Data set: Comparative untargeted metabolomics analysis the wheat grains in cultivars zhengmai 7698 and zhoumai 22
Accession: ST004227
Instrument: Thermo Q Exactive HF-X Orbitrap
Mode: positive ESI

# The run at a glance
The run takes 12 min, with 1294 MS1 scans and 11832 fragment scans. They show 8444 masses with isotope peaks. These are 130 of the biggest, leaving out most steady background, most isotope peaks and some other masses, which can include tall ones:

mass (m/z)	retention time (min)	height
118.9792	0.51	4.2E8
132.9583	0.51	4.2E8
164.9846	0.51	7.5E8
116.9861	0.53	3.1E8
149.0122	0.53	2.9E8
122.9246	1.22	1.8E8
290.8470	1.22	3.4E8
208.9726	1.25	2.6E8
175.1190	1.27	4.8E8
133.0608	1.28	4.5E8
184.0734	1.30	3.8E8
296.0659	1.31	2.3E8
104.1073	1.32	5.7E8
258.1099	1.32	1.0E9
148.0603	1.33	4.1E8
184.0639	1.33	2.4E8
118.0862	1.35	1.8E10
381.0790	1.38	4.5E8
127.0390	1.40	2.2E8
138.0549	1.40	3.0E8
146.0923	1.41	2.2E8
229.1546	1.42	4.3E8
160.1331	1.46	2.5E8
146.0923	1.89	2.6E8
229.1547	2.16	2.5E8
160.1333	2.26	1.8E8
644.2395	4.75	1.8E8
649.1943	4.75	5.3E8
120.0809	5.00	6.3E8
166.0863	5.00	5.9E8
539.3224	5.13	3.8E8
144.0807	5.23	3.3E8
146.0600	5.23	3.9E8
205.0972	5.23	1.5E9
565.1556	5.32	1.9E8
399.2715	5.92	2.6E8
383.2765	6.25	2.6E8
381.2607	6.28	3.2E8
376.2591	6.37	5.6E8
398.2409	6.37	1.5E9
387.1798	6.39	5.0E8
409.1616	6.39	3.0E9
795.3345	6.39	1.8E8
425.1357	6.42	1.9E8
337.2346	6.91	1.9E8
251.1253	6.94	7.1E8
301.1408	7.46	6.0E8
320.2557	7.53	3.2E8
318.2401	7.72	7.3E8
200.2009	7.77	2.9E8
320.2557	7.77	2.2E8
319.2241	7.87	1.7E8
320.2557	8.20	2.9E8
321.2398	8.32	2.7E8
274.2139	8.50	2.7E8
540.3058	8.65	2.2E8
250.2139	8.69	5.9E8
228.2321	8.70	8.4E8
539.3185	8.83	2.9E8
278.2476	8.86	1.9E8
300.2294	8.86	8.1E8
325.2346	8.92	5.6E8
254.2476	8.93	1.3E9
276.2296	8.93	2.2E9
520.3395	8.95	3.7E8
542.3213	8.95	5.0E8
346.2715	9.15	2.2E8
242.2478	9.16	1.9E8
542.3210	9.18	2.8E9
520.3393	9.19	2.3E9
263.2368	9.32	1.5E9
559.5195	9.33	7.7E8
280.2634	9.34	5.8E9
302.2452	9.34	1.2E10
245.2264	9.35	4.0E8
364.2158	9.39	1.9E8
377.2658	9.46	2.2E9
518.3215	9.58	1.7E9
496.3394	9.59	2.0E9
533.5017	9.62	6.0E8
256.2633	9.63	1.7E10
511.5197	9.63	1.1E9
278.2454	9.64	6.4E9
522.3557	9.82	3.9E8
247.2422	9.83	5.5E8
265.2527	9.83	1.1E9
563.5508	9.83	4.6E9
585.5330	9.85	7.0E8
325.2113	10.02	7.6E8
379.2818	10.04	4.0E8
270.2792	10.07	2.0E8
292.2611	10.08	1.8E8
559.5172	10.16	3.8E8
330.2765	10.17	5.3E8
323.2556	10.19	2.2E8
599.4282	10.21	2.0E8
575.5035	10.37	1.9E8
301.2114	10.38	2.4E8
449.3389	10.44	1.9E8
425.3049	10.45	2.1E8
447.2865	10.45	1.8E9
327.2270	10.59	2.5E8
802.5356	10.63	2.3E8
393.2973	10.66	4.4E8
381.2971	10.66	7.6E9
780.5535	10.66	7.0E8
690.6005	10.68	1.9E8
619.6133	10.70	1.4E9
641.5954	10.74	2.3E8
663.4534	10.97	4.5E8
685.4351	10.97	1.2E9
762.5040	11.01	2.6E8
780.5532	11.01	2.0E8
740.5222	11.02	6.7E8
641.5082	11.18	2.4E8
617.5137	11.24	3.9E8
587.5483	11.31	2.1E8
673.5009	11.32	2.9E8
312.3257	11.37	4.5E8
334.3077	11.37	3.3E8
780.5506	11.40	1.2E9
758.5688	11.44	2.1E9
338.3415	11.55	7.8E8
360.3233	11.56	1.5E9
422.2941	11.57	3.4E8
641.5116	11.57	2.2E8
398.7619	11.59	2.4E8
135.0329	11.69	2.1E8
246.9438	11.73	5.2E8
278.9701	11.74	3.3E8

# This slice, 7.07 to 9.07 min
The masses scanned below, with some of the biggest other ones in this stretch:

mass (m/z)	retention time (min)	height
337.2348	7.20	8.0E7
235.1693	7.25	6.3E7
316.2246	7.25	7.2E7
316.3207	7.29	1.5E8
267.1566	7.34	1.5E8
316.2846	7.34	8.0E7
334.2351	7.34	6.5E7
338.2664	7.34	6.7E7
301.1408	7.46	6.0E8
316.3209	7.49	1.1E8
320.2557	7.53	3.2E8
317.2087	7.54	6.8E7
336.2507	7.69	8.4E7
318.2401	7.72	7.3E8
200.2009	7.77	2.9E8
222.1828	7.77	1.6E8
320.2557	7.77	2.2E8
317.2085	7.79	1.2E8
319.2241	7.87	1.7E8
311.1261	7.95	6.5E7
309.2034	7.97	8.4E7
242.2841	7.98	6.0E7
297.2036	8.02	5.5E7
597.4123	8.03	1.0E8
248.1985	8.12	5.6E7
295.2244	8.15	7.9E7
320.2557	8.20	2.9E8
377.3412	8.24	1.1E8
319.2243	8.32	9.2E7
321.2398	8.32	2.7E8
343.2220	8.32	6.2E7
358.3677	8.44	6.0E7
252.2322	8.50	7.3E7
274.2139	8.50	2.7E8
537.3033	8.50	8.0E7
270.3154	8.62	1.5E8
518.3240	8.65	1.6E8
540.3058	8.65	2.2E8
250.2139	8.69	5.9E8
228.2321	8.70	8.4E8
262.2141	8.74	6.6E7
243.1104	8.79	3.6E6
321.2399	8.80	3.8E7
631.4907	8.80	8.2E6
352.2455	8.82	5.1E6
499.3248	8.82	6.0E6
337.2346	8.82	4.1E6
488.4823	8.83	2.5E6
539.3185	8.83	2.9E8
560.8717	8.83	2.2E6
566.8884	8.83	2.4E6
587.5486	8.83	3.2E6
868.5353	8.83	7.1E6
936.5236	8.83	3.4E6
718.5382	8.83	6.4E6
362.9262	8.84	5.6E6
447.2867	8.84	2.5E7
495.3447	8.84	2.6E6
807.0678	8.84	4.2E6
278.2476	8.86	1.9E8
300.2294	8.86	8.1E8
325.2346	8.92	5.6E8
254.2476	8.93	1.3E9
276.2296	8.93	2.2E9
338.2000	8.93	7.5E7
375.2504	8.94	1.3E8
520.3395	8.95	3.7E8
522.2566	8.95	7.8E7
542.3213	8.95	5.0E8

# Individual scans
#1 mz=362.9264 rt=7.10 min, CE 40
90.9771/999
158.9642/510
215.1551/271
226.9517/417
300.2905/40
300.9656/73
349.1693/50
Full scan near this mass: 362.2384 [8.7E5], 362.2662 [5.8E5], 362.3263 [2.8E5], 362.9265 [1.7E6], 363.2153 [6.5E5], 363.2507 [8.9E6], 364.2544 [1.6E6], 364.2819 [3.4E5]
Likely salt cluster ion. Estimated probability 0.80. The spectrum may be mixed.

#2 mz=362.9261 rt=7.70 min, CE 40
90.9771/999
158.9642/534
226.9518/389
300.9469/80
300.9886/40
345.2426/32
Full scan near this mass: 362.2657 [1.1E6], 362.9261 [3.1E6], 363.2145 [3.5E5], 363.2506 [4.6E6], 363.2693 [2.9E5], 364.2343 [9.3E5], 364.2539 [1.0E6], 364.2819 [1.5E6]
Likely salt cluster ion. Estimated probability 0.80. The spectrum may be mixed.

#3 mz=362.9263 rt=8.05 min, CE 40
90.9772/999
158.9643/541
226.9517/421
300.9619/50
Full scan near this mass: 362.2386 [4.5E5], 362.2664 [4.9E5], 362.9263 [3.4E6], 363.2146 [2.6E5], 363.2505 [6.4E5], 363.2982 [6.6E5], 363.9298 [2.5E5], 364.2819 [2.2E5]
Likely salt cluster ion. Estimated probability 0.80.

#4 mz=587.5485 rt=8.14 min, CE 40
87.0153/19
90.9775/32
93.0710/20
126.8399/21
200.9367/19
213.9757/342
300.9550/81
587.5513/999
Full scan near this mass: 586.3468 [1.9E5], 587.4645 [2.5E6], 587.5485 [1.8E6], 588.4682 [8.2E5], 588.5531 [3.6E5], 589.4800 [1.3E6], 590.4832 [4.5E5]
Likely inorganic or metal-containing ion. Estimated probability 0.65. The spectrum may be mixed.

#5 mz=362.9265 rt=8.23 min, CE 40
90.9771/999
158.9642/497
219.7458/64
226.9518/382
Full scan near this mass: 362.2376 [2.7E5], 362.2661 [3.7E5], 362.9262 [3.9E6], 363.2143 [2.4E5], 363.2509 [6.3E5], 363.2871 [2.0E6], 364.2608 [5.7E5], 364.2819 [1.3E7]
Likely salt cluster ion. Estimated probability 0.80.

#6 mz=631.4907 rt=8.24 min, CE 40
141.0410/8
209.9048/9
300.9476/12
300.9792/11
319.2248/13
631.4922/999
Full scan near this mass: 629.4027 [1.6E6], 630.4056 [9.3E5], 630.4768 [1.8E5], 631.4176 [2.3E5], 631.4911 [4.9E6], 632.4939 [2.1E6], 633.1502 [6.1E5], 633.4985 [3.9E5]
Tentative composition C37H68NaO6+.

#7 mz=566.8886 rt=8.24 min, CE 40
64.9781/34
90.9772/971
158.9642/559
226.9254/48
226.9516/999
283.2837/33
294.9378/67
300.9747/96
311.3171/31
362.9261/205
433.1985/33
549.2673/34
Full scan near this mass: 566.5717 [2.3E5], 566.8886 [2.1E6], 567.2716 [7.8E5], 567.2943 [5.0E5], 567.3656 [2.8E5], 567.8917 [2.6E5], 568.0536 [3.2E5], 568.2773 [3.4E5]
Likely salt cluster ion. Estimated probability 0.80.

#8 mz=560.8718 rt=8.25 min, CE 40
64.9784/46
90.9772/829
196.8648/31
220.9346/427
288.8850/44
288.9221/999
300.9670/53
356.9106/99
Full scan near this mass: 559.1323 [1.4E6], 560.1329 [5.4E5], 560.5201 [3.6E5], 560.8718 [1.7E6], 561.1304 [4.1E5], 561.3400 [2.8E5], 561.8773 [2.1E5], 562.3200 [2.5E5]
Likely inorganic or metal-containing ion. Estimated probability 0.80.

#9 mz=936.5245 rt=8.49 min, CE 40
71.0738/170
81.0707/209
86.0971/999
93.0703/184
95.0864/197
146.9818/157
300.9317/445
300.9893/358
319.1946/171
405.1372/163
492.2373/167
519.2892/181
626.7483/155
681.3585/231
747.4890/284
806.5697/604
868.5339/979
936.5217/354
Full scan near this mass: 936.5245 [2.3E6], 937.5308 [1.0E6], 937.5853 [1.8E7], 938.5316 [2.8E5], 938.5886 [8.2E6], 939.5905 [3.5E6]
Small ions: 95.0864 C7H11+, 93.0703 C7H9+, 86.0971 C5H12N+, 81.0707 C6H9+. Formula: undetermined. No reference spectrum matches.

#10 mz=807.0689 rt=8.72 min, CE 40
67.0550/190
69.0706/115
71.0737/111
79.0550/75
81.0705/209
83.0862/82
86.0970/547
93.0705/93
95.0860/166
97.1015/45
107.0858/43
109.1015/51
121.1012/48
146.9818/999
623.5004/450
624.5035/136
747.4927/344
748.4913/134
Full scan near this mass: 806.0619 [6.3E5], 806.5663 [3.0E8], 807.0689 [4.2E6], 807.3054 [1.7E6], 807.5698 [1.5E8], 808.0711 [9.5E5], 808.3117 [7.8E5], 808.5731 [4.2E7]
Small ions: 95.0860 C7H11+, 86.0970 C5H12N+, 81.0705 C6H9+, 69.0706 C5H9+, 67.0550 C5H7+. Formula: undetermined. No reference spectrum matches. The spectrum may be mixed.

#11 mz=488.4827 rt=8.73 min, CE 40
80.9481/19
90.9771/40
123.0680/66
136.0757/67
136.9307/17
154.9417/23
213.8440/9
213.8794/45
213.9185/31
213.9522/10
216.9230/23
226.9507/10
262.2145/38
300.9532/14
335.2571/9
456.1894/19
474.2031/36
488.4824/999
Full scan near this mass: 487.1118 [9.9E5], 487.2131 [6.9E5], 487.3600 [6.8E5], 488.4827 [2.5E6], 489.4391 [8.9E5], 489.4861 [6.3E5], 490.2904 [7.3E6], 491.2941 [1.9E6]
Tentative composition C33H62NO+.

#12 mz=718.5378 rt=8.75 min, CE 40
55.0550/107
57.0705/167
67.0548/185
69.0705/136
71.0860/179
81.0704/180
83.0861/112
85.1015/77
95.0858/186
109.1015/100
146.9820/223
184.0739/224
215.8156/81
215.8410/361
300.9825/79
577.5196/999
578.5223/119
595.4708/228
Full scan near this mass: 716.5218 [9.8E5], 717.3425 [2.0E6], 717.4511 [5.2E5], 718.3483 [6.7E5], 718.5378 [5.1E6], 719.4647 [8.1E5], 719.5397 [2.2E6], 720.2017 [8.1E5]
Composition C39H77NO8P+; not identified further. Estimated probability 0.98.

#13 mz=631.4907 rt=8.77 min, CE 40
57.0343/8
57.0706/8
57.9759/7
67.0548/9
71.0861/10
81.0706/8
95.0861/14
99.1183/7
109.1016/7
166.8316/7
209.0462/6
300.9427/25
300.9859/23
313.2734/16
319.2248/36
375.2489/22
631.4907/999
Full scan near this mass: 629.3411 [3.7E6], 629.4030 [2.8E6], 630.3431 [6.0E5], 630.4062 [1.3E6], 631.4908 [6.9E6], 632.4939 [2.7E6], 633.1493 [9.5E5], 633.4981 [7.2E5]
Tentative composition C37H68NaO6+. Estimated probability 0.61.

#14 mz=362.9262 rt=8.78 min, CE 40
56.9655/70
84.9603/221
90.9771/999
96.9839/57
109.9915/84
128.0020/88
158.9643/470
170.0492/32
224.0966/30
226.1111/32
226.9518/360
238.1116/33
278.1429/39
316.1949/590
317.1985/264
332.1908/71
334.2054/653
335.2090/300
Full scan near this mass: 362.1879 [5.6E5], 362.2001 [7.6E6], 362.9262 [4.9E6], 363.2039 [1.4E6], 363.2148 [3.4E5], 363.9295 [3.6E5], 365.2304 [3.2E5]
Likely salt cluster ion. A better scan would help confirm this. Estimated probability 0.78. The spectrum may be mixed.

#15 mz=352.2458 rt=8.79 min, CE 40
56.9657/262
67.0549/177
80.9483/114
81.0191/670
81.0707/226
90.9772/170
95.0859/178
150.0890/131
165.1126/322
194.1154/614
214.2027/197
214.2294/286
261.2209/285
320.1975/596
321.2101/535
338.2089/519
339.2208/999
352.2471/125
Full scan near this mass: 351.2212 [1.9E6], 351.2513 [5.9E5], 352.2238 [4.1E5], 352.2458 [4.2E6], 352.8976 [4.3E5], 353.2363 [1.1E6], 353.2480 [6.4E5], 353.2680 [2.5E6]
Small ions: 95.0859 C7H11+, 81.0707 C6H9+, 67.0549 C5H7+. Formula: undetermined. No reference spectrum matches.

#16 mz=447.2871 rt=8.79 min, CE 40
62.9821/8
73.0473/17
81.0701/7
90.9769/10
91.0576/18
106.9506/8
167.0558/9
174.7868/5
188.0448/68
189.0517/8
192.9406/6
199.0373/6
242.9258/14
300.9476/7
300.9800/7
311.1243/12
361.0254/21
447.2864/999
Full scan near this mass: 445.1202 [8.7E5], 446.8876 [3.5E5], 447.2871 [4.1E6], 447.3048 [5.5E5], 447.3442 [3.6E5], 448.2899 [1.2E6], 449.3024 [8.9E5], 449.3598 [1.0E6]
Assigned ions: 199.0373 C10H8NaO3+, 81.0701 C6H9+. Tentative composition C28H40NaO3+.

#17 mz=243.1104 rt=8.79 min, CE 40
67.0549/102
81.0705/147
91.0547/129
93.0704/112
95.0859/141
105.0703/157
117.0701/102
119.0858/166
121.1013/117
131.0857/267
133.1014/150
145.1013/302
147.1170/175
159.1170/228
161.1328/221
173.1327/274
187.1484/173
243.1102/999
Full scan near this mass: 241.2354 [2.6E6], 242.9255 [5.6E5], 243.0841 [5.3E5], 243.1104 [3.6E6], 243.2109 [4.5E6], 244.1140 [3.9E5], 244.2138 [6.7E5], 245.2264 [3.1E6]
Small ions: 147.1170 C11H15+, 145.1013 C11H13+, 131.0857 C10H11+, 119.0858 C9H11+, 105.0703 C8H9+. Formula: undetermined. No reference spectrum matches. The spectrum may be mixed.

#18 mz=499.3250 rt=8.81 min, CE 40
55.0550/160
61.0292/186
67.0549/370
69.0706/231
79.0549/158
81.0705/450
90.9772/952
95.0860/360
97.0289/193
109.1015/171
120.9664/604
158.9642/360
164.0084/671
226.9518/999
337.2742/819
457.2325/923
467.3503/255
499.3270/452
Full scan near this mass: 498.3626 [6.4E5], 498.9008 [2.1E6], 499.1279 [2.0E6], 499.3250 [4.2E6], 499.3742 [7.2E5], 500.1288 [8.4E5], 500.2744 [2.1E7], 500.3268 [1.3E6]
Precursor loses C6H10O5 to 337.2742. Small ions: 97.0289 C5H5O2+, 95.0860 C7H11+, 81.0705 C6H9+, 69.0706 C5H9+, 67.0549 C5H7+. Formula: undetermined. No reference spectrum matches. The spectrum may be mixed.

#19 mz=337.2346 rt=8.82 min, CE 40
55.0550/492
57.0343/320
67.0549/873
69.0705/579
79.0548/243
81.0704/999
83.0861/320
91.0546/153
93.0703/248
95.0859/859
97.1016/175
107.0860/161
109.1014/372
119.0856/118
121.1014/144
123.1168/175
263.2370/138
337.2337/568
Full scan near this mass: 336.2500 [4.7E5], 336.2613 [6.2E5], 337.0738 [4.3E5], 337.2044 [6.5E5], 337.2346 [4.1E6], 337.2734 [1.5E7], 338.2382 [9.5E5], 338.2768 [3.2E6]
Tentative composition C18H34NaO4+. Estimated probability 0.53. The spectrum may be mixed.

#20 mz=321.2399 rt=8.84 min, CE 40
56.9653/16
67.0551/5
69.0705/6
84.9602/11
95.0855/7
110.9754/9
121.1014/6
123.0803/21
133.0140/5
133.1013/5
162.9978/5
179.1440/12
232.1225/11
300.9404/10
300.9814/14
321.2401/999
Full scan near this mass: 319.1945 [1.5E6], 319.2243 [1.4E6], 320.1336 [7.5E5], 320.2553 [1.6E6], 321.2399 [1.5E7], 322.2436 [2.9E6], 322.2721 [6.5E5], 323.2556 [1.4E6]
Small ions: 121.1014 C9H13+, 95.0855 C7H11+, 69.0705 C5H9+, 67.0551 C5H7+. Formula: undetermined. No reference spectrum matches.

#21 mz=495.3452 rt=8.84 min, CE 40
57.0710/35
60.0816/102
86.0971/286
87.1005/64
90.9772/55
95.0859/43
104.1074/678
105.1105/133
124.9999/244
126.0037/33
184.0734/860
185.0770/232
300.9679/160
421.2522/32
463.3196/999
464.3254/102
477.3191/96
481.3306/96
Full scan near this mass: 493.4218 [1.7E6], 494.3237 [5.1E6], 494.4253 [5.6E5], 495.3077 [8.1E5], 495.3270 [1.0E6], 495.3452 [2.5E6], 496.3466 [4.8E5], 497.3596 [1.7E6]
Precursor loses CH4O to 463.3196. Small ions: 104.1074 C5H14NO+, 86.0971 C5H12N+, 60.0816 C3H10N+. Formula: undetermined. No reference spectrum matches.

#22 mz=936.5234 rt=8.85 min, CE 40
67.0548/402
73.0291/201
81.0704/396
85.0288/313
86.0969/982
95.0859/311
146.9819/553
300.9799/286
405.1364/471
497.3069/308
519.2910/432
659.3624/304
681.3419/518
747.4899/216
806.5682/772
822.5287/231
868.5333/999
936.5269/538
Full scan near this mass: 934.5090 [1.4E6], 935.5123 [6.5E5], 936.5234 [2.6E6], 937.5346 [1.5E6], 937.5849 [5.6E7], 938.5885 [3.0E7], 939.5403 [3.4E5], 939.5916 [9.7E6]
Small ions: 95.0859 C7H11+, 86.0969 C5H12N+, 85.0288 C4H5O2+, 81.0704 C6H9+, 67.0548 C5H7+. Formula: undetermined. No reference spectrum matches.

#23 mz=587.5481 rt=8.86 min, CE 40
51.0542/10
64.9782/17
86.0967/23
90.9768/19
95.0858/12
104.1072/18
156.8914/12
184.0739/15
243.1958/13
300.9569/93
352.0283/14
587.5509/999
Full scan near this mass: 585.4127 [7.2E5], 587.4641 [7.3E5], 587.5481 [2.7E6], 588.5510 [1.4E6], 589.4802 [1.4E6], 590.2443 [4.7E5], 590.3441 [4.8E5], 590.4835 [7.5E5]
Small ions: 104.1072 C5H14NO+, 95.0858 C7H11+, 86.0967 C5H12N+. Formula: undetermined. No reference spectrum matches.

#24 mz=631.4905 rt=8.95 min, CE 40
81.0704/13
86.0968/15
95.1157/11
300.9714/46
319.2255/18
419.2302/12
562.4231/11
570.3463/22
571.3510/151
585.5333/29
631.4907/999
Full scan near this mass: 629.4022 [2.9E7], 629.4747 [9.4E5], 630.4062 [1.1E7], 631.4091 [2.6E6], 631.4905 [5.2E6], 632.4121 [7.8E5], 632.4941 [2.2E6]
Tentative composition C37H68NaO6+. A better scan would help confirm this.

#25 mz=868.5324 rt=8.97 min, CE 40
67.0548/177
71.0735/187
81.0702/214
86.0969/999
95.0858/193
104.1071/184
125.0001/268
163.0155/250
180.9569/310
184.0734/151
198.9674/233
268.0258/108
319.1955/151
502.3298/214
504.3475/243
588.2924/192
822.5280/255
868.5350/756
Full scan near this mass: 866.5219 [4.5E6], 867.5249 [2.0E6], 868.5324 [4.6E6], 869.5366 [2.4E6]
Precursor loses CH2O2 to 822.5280. Small ions: 104.1071 C5H14NO+, 95.0858 C7H11+, 86.0969 C5H12N+, 81.0702 C6H9+, 67.0548 C5H7+. Formula: undetermined. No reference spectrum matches.

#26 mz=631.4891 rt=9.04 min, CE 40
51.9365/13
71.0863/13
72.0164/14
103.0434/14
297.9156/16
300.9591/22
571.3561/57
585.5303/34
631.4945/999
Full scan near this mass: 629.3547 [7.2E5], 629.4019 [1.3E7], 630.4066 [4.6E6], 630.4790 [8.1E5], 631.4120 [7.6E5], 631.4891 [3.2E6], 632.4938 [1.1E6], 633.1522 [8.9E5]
Tentative composition C37H68NaO6+. A better scan would help confirm this.

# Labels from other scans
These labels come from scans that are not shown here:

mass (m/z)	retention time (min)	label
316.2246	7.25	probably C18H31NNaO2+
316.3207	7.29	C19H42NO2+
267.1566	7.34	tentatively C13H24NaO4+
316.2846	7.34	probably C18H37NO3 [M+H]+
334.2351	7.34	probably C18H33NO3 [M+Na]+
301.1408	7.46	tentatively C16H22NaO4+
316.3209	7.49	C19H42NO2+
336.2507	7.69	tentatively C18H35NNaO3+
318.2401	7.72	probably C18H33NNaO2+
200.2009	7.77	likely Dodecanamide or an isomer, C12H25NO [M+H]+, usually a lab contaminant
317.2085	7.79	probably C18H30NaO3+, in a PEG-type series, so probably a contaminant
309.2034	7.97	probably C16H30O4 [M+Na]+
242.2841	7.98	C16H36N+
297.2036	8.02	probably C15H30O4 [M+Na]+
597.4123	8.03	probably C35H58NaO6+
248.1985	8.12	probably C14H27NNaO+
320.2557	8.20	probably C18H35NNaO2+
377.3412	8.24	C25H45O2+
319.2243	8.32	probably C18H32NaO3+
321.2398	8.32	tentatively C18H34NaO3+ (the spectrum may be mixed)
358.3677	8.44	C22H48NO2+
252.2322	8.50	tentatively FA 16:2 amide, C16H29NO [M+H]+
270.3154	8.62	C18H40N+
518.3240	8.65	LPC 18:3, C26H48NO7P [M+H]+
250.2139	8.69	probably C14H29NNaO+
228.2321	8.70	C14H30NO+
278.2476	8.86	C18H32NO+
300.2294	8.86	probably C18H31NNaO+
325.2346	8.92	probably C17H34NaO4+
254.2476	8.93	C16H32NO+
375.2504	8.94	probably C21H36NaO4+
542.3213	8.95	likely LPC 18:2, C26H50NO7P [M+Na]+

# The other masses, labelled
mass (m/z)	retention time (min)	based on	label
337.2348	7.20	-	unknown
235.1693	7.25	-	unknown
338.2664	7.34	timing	probably [M+Na]+ of the molecule that gives 316.2846 (C18H37NO3)
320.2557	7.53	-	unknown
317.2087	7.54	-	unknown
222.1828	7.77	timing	probably [M+Na]+ of the molecule that gives 200.2009 (likely Dodecanamide or an isomer), usually a lab contaminant
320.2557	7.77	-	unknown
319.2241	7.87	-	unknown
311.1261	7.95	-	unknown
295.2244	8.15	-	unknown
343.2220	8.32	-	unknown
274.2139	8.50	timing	probably [M+Na]+ of the molecule that gives 252.2322 (tentatively FA 16:2 amide)
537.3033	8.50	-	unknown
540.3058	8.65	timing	probably [M+Na]+ of the molecule that gives 518.3240 (LPC 18:3)
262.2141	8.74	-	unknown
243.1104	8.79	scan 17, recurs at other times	unknown (perhaps background, or a peak's tail)
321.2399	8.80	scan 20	unknown
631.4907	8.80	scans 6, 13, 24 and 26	tentatively C37H68NaO6+
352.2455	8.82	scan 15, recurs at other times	unknown (perhaps background, or a peak's tail)
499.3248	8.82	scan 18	unknown
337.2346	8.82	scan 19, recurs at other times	tentatively C18H34NaO4+ (the spectrum may be mixed) (perhaps background, or a peak's tail)
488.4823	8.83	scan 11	tentatively C33H62NO+
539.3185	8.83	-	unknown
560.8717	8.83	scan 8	probably an inorganic or metal-containing ion
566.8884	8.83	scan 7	probably a salt cluster ion
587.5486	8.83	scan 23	unknown
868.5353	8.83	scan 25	unknown
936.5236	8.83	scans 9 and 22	unknown
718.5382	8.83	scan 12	C39H77NO8P+
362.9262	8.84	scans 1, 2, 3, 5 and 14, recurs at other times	probably a salt cluster ion (perhaps background, or a peak's tail)
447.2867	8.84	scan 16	tentatively C28H40NaO3+
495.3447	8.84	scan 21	unknown
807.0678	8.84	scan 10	unknown
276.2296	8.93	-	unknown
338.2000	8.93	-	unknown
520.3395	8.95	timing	probably [M+H]+ of the molecule that gives 542.3213 (likely LPC 18:2)
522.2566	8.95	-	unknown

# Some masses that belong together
- At 7.34 min, 2 masses probably come from one molecule, C18H37NO3: 316.2846 [M+H]+ and 338.2664 [M+Na]+.
- At 7.77 min, 2 masses probably come from one molecule, likely Dodecanamide or an isomer (C12H25NO), usually a lab contaminant: 200.2009 [M+H]+ and 222.1828 [M+Na]+.
- At 8.50 min, 2 masses probably come from one molecule, tentatively FA 16:2 amide (C16H29NO): 252.2322 [M+H]+ and 274.2139 [M+Na]+.
- At 8.65 min, 2 masses probably come from one molecule, LPC 18:3 (C26H48NO7P): 518.3240 [M+H]+ and 540.3058 [M+Na]+.
- At 8.95 min, 2 masses probably come from one molecule, likely LPC 18:2 (C26H50NO7P): 542.3213 [M+Na]+ and 520.3395 [M+H]+.